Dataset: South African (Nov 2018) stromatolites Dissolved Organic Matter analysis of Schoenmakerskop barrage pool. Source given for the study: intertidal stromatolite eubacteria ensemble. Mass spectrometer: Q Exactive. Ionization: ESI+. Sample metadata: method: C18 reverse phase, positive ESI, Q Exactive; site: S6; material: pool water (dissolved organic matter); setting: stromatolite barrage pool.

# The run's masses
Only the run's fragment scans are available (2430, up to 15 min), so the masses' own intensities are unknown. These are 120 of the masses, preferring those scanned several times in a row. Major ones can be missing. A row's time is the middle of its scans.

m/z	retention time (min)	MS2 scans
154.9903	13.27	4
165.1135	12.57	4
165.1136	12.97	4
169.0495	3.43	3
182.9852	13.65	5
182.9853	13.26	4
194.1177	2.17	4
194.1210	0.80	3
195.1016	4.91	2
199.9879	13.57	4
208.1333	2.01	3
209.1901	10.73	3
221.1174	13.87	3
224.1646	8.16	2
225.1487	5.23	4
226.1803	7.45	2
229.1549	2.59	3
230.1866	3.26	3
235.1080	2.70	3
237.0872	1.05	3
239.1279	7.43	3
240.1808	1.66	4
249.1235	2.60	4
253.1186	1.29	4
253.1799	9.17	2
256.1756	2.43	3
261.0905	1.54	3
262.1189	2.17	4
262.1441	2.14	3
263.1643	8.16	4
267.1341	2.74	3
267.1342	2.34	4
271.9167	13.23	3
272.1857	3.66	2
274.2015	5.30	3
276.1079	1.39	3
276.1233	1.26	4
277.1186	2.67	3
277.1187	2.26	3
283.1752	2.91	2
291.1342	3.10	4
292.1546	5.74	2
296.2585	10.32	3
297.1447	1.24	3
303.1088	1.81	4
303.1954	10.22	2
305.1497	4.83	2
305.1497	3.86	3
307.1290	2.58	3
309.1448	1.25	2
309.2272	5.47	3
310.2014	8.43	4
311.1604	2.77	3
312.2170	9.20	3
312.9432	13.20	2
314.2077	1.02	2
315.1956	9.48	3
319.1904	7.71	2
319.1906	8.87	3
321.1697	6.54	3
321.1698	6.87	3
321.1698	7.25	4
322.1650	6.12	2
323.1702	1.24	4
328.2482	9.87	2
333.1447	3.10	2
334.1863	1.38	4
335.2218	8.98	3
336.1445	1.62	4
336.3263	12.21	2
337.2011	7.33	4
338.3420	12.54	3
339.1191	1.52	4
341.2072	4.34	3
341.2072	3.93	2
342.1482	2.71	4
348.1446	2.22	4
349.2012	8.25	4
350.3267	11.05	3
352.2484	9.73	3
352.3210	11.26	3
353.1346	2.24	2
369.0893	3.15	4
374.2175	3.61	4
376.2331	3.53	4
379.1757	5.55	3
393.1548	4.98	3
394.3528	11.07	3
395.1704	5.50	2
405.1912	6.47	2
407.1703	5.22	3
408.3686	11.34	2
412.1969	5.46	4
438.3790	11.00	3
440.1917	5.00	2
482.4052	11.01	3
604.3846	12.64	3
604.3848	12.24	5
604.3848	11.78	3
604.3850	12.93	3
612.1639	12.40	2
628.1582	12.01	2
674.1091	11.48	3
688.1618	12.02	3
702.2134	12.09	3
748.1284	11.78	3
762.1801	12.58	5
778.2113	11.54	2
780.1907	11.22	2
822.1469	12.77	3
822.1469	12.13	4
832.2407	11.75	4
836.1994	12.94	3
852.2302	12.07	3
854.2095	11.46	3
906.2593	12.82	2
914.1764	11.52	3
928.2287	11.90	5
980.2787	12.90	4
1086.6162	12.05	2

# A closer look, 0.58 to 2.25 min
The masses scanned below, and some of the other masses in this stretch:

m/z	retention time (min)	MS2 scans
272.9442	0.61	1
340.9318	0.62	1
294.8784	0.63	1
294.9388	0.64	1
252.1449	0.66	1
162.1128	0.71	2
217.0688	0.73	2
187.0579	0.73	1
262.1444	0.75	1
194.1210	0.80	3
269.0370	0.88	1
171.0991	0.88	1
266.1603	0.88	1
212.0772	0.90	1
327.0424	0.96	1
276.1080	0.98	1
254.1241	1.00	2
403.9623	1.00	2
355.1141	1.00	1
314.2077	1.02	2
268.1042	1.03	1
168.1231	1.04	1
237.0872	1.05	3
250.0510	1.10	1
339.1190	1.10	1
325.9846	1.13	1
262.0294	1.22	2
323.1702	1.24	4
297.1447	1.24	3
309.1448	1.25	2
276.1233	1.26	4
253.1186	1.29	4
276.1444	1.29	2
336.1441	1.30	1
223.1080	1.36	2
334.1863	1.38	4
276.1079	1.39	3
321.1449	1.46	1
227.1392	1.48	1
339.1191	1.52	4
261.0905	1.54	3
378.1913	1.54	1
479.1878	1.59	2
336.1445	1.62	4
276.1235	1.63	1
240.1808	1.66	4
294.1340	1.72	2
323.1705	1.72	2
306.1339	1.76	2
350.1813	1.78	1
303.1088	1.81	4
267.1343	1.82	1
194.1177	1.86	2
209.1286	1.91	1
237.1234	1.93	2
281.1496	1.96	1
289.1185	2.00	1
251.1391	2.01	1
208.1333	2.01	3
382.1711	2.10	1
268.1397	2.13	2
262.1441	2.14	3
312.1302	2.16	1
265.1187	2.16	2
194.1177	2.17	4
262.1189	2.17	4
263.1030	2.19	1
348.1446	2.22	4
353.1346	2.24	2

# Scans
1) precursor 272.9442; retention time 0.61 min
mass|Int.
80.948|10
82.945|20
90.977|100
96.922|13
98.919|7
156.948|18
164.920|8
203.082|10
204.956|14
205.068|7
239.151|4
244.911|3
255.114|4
Likely inorganic or metal-containing ion. Confidence 0.65.

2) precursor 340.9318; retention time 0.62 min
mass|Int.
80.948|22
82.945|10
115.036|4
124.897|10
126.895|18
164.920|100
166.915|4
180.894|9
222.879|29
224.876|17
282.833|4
Likely inorganic or metal-containing ion. Confidence 0.80.

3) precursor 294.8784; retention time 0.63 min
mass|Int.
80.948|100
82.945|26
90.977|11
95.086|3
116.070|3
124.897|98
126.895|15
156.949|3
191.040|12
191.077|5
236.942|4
Likely inorganic or metal-containing ion. Confidence 0.80.

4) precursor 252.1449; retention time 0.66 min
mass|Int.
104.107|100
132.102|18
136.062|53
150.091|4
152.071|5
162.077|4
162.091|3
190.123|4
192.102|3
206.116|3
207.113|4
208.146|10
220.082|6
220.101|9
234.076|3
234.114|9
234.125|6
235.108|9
By mass alone: 136.062 C5H6N5+, 132.102 C6H14NO2+, 104.107 C5H14NO+. No formula scored well. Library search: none.

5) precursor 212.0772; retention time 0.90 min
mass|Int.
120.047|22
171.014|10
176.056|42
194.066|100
Precursor loses H2O to 194.066, 2 H2O to 176.056. Formula candidates: C7H18NO2S2+ 0.20. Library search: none.

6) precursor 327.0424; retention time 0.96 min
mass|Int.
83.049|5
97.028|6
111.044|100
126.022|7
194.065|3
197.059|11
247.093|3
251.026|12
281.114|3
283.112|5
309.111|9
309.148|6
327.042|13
By mass alone: 111.044 C6H7O2+, 97.028 C5H5O2+, 83.049 C5H7O+. No formula scored well. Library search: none.

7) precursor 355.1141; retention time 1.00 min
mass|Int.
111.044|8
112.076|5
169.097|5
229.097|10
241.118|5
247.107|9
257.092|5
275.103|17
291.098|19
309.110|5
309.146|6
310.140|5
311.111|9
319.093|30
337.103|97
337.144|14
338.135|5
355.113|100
C15H19N2O8+; most likely C15H18N2O8 as [M+H]+. No structure assigned. Confidence 0.80.
Annotated peaks:
m/z 355.113 C15H19N2O8+ (precursor)
m/z 337.103 C15H17N2O7+
m/z 319.093 C15H15N2O6+
m/z 291.098 C14H15N2O5+
m/z 275.103 C14H15N2O4+
m/z 257.092 C14H13N2O3+
m/z 247.107 C13H15N2O3+
m/z 241.118 C11H17N2O4+
m/z 229.097 C13H13N2O2+
m/z 169.097 C8H13N2O2+
m/z 112.076 C6H10NO+
m/z 111.044 C6H7O2+
Possible structures for C15H18N2O8 [M+H]+ (probability):
O=C(O)CCCC(NC=CC1=CC(C(=O)O)=NC(C(=O)O)C1)C(=O)O (in silico) (0.08)
Nc1c(CC(=O)O)c(N)c(CC(=O)O)c(CC(=O)O)c1CCC(=O)O (0.04)
Nc1c(CCC(=O)O)c(CC(=O)O)c(N)c(CC(=O)O)c1CC(=O)O (0.03)
other (0.85)

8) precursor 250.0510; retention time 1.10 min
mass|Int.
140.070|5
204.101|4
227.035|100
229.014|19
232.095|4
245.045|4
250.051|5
Likely metal adduct ion. Confidence 0.74.

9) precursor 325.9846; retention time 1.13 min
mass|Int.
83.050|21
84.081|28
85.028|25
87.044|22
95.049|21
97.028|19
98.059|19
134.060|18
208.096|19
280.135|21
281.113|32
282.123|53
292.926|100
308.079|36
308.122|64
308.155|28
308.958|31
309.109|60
Precursor loses NH3 to 308.958. By mass alone: 97.028 C5H5O2+, 95.049 C6H7O+, 87.044 C4H7O2+, 85.028 C4H5O2+, 84.081 C5H10N+, 83.050 C5H7O+. No formula scored well. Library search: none.

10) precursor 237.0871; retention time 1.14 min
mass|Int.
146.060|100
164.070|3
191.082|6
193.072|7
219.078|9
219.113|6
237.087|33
C11H13N2O4+; most likely C11H12N2O4 as [M+H]+. No structure assigned. Confidence 0.79.
Annotated peaks:
m/z 237.087 C11H13N2O4+ (precursor)
m/z 191.082 C10H11N2O2+
m/z 146.060 C9H8NO+

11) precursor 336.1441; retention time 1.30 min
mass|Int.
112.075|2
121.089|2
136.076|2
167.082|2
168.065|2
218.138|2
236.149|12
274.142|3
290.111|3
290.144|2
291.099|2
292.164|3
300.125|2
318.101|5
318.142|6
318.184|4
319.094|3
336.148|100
By mass alone: 168.065 C8H10NO3+, 167.082 C8H11N2O2+, 136.076 C8H10NO+, 112.075 C6H10NO+. No formula scored well. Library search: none.

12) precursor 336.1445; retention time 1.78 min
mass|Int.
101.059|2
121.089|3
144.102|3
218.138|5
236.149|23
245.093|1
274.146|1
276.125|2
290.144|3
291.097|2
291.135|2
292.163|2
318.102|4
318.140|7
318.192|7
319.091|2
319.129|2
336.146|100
By mass alone: 144.102 C7H14NO2+, 101.059 C5H9O2+. No formula scored well. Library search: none.

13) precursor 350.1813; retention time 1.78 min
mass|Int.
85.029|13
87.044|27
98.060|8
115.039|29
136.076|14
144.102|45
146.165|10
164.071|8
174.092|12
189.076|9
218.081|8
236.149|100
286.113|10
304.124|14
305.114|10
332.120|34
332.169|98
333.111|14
By mass alone: 146.165 C7H20N3+, 144.102 C7H14NO2+, 136.076 C8H10NO+, 115.039 C5H7O3+, 98.060 C5H8NO+, 87.044 C4H7O2+, 85.029 C4H5O2+. No formula scored well. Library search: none.

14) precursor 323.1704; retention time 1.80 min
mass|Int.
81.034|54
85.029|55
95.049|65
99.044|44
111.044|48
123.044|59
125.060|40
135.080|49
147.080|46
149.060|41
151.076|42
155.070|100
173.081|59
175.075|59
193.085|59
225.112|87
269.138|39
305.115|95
Precursor loses 3 H2O to 269.138. By mass alone: 173.081 C8H13O4+, 123.044 C7H7O2+, 111.044 C6H7O2+, 99.044 C5H7O2+, 95.049 C6H7O+, 85.029 C4H5O2+, 81.034 C5H5O+. No formula scored well. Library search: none.

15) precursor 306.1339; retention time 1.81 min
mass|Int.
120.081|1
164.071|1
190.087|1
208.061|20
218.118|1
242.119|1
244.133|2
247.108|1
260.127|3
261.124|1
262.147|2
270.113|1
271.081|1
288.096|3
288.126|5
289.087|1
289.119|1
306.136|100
Precursor loses CH2O2 to 260.127. Formula candidates: C16H20NO5+ 0.81. The first would be C16H19NO5 as [M+H]+. Under C16H20NO5+: peaks explained: 260.127 C15H18NO3+, 244.133 C15H18NO2+, 218.118 C13H16NO2+, 208.061 C10H10NO4+, 190.087 C11H12NO2+, 164.071 C9H10NO2+, 120.081 C8H10N+. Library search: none.

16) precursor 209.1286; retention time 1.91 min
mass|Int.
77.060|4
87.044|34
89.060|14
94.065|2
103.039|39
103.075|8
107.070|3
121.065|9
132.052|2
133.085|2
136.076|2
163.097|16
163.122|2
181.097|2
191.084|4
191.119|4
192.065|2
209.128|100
Ion formula probably C11H17N2O2+. Confidence 0.72.
Annotated peaks:
m/z 209.128 C11H17N2O2+ (precursor)
m/z 191.119 C11H15N2O+
m/z 181.097 C9H13N2O2+
m/z 163.122 C10H15N2+
m/z 136.076 C8H10NO+
m/z 121.065 C8H9O+
m/z 103.075 C5H11O2+
m/z 94.065 C6H8N+
m/z 87.044 C4H7O2+
m/z 77.060 C3H9O2+

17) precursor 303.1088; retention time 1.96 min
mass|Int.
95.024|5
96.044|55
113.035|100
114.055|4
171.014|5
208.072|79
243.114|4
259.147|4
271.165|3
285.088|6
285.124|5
Formula candidates: C14H15N4O4+ 0.61. The first would be C14H14N4O4 as [M+H]+. Under C14H15N4O4+: fragment formulas: 208.072 C9H10N3O3+, 113.035 C4H5N2O2+, 96.044 C5H6NO+, 95.024 C4H3N2O+. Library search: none.

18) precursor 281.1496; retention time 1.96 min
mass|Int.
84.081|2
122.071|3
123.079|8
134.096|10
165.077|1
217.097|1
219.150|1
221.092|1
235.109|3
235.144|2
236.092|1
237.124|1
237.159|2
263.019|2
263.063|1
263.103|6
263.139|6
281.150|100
C14H21N2O4+; most likely C14H20N2O4 as [M+H]+. No structure assigned. Confidence 0.82. Likely class: Carboxylic acids and derivatives.
Annotated peaks:
m/z 281.150 C14H21N2O4+ (precursor)
m/z 263.139 C14H19N2O3+
m/z 237.159 C13H21N2O2+
m/z 237.124 C12H17N2O3+
m/z 236.092 C12H14NO4+
m/z 235.144 C13H19N2O2+
m/z 221.092 C11H13N2O3+
m/z 217.097 C12H13N2O2+
m/z 134.096 C9H12N+
m/z 84.081 C5H10N+
Possible structures for C14H20N2O4 [M+H]+ (probability):
CNC(Cc1ccccc1)C(=O)NC(C(=O)O)C(C)O (0.13)
2-[[4-(dimethylamino)phenyl]methylamino]pentanedioic acid, CN(C)c1ccc(CNC(CCC(=O)O)C(=O)O)cc1 (0.06)
other (0.81)

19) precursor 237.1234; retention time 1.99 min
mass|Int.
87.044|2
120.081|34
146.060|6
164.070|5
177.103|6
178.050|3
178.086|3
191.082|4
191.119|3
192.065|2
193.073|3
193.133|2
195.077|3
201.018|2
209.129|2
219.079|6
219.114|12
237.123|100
C12H17N2O3+; most likely C12H16N2O3 as [M+H]+. No structure assigned. Confidence 0.90.
Annotated peaks:
m/z 237.123 C12H17N2O3+ (precursor)
m/z 209.129 C11H17N2O2+
m/z 195.077 C9H11N2O3+
m/z 193.133 C11H17N2O+
m/z 192.065 C10H10NO3+
m/z 191.082 C10H11N2O2+
m/z 178.086 C10H12NO2+
m/z 178.050 C9H8NO3+
m/z 177.103 C10H13N2O+
m/z 164.070 C9H10NO2+
m/z 146.060 C9H8NO+
m/z 120.081 C8H10N+
m/z 87.044 C4H7O2+

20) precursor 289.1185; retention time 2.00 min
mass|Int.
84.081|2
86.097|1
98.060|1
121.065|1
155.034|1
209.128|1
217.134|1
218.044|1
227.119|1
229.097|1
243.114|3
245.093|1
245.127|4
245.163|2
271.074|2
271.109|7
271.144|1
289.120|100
C15H17N2O4+; most likely C15H16N2O4 as [M+H]+. No structure assigned. Confidence 0.71.
Annotated peaks:
m/z 289.120 C15H17N2O4+ (precursor)
m/z 271.109 C15H15N2O3+
m/z 229.097 C13H13N2O2+
m/z 218.044 C11H8NO4+
m/z 217.134 C13H17N2O+
m/z 155.034 C7H7O4+
m/z 121.065 C8H9O+
m/z 98.060 C5H8NO+
m/z 86.097 C5H12N+
m/z 84.081 C5H10N+
Possible structures for C15H16N2O4 [M+H]+ (probability):
Apaziquone, Cn1c(C=CCO)c(CO)c2c1C(=O)C=C(N1CC1)C2=O (0.42)
other (0.58)

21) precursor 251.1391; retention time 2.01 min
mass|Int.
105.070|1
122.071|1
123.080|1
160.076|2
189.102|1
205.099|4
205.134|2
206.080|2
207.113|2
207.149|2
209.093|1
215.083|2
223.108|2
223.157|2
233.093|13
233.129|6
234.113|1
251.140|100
Ion formula probably C13H19N2O3+.

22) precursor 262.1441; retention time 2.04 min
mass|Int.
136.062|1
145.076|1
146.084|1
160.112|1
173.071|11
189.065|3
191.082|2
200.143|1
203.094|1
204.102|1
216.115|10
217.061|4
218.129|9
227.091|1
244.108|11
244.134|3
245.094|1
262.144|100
Ion formula probably C15H20NO3+.

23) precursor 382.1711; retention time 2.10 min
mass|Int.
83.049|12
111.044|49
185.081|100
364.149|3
C15H28NO10+; most likely C15H24O10 as [M+NH4]+. No structure assigned. Confidence 0.85.
Annotated peaks:
m/z 185.081 C9H13O4+
m/z 111.044 C6H7O2+
m/z 83.049 C5H7O+

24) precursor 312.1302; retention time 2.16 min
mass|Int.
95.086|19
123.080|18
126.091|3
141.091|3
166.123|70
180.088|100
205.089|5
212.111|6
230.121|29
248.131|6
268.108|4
Precursor loses C5H8O4 to 180.088. By mass alone: 166.123 C10H16NO+, 95.086 C7H11+. No formula scored well. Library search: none.

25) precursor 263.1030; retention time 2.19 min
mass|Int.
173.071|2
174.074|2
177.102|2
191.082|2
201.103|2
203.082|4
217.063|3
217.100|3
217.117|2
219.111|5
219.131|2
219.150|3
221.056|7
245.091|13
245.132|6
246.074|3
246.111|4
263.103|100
Ion formula probably C13H15N2O4+.

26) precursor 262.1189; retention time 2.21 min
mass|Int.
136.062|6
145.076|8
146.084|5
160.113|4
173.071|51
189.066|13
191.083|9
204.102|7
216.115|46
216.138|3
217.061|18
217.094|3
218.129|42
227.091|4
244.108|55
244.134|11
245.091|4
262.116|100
C13H16N3O3+; most likely C13H15N3O3 as [M+H]+. No structure assigned. Confidence 0.80.
Annotated peaks:
m/z 262.116 C13H16N3O3+ (precursor)
m/z 244.108 C13H14N3O2+
m/z 218.129 C12H16N3O+
m/z 217.061 C11H9N2O3+
m/z 204.102 C12H14NO2+
m/z 189.066 C10H9N2O2+
m/z 173.071 C10H9N2O+
m/z 160.113 C11H14N+
m/z 145.076 C9H9N2+

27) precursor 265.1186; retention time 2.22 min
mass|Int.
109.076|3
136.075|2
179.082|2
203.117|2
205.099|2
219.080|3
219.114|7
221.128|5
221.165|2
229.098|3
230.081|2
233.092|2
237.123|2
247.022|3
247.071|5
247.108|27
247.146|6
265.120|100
C13H17N2O4+; most likely C13H16N2O4 as [M+H]+. No structure assigned. Confidence 0.80.
Annotated peaks:
m/z 265.120 C13H17N2O4+ (precursor)
m/z 247.108 C13H15N2O3+
m/z 237.123 C12H17N2O3+
m/z 233.092 C12H13N2O3+
m/z 230.081 C13H12NO3+
m/z 221.128 C12H17N2O2+
m/z 203.117 C12H15N2O+
m/z 179.082 C9H11N2O2+
m/z 136.075 C8H10NO+
m/z 109.076 C6H9N2+

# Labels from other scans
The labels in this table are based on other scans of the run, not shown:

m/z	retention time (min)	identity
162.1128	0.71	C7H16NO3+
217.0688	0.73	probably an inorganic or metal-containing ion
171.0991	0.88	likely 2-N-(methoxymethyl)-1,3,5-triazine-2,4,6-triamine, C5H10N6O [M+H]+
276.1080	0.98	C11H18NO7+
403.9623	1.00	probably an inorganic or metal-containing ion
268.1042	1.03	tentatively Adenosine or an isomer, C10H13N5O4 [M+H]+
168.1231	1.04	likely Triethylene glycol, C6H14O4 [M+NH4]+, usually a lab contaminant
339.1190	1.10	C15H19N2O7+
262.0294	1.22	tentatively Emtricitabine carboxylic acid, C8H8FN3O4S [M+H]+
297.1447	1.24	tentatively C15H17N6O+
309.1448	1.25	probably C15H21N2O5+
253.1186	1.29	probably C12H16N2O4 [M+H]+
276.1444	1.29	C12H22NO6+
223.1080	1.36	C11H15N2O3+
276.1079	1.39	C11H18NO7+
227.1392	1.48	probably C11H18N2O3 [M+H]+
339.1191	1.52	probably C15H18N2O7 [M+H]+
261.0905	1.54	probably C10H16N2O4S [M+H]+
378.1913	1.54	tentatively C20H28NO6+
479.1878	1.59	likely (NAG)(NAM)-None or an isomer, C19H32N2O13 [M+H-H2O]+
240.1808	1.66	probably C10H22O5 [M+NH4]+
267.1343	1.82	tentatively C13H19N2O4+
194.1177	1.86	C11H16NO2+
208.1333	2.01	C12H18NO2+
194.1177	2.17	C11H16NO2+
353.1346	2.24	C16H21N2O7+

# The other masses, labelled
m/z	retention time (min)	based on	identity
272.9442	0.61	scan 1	probably an inorganic or metal-containing ion
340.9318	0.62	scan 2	probably an inorganic or metal-containing ion
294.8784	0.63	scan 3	probably an inorganic or metal-containing ion
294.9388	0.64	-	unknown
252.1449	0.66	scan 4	unknown
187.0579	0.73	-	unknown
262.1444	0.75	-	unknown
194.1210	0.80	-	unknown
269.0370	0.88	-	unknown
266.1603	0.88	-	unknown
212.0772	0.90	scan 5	unknown
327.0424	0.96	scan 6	unknown
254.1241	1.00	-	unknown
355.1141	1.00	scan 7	probably C15H18N2O8 [M+H]+
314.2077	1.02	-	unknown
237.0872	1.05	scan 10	probably C11H12N2O4 [M+H]+
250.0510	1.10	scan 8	probably a metal adduct ion
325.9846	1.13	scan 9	unknown
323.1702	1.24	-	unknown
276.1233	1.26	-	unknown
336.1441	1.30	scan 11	unknown
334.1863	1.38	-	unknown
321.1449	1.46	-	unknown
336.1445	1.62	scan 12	unknown
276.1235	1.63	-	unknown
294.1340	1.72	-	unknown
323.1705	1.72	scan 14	unknown
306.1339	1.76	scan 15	unknown
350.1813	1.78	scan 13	unknown
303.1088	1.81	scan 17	unknown
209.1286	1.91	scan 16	tentatively C11H17N2O2+
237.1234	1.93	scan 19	probably C12H16N2O3 [M+H]+
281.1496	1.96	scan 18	probably C14H20N2O4 [M+H]+
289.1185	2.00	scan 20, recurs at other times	probably C15H16N2O4 [M+H]+ (perhaps background, or a peak's tail)
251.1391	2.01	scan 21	tentatively C13H19N2O3+
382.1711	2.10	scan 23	probably C15H24O10 [M+NH4]+
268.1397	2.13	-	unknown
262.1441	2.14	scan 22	tentatively C15H20NO3+
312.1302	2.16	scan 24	unknown
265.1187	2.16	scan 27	probably C13H16N2O4 [M+H]+
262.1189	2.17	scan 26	probably C13H15N3O3 [M+H]+
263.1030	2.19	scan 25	tentatively C13H15N2O4+
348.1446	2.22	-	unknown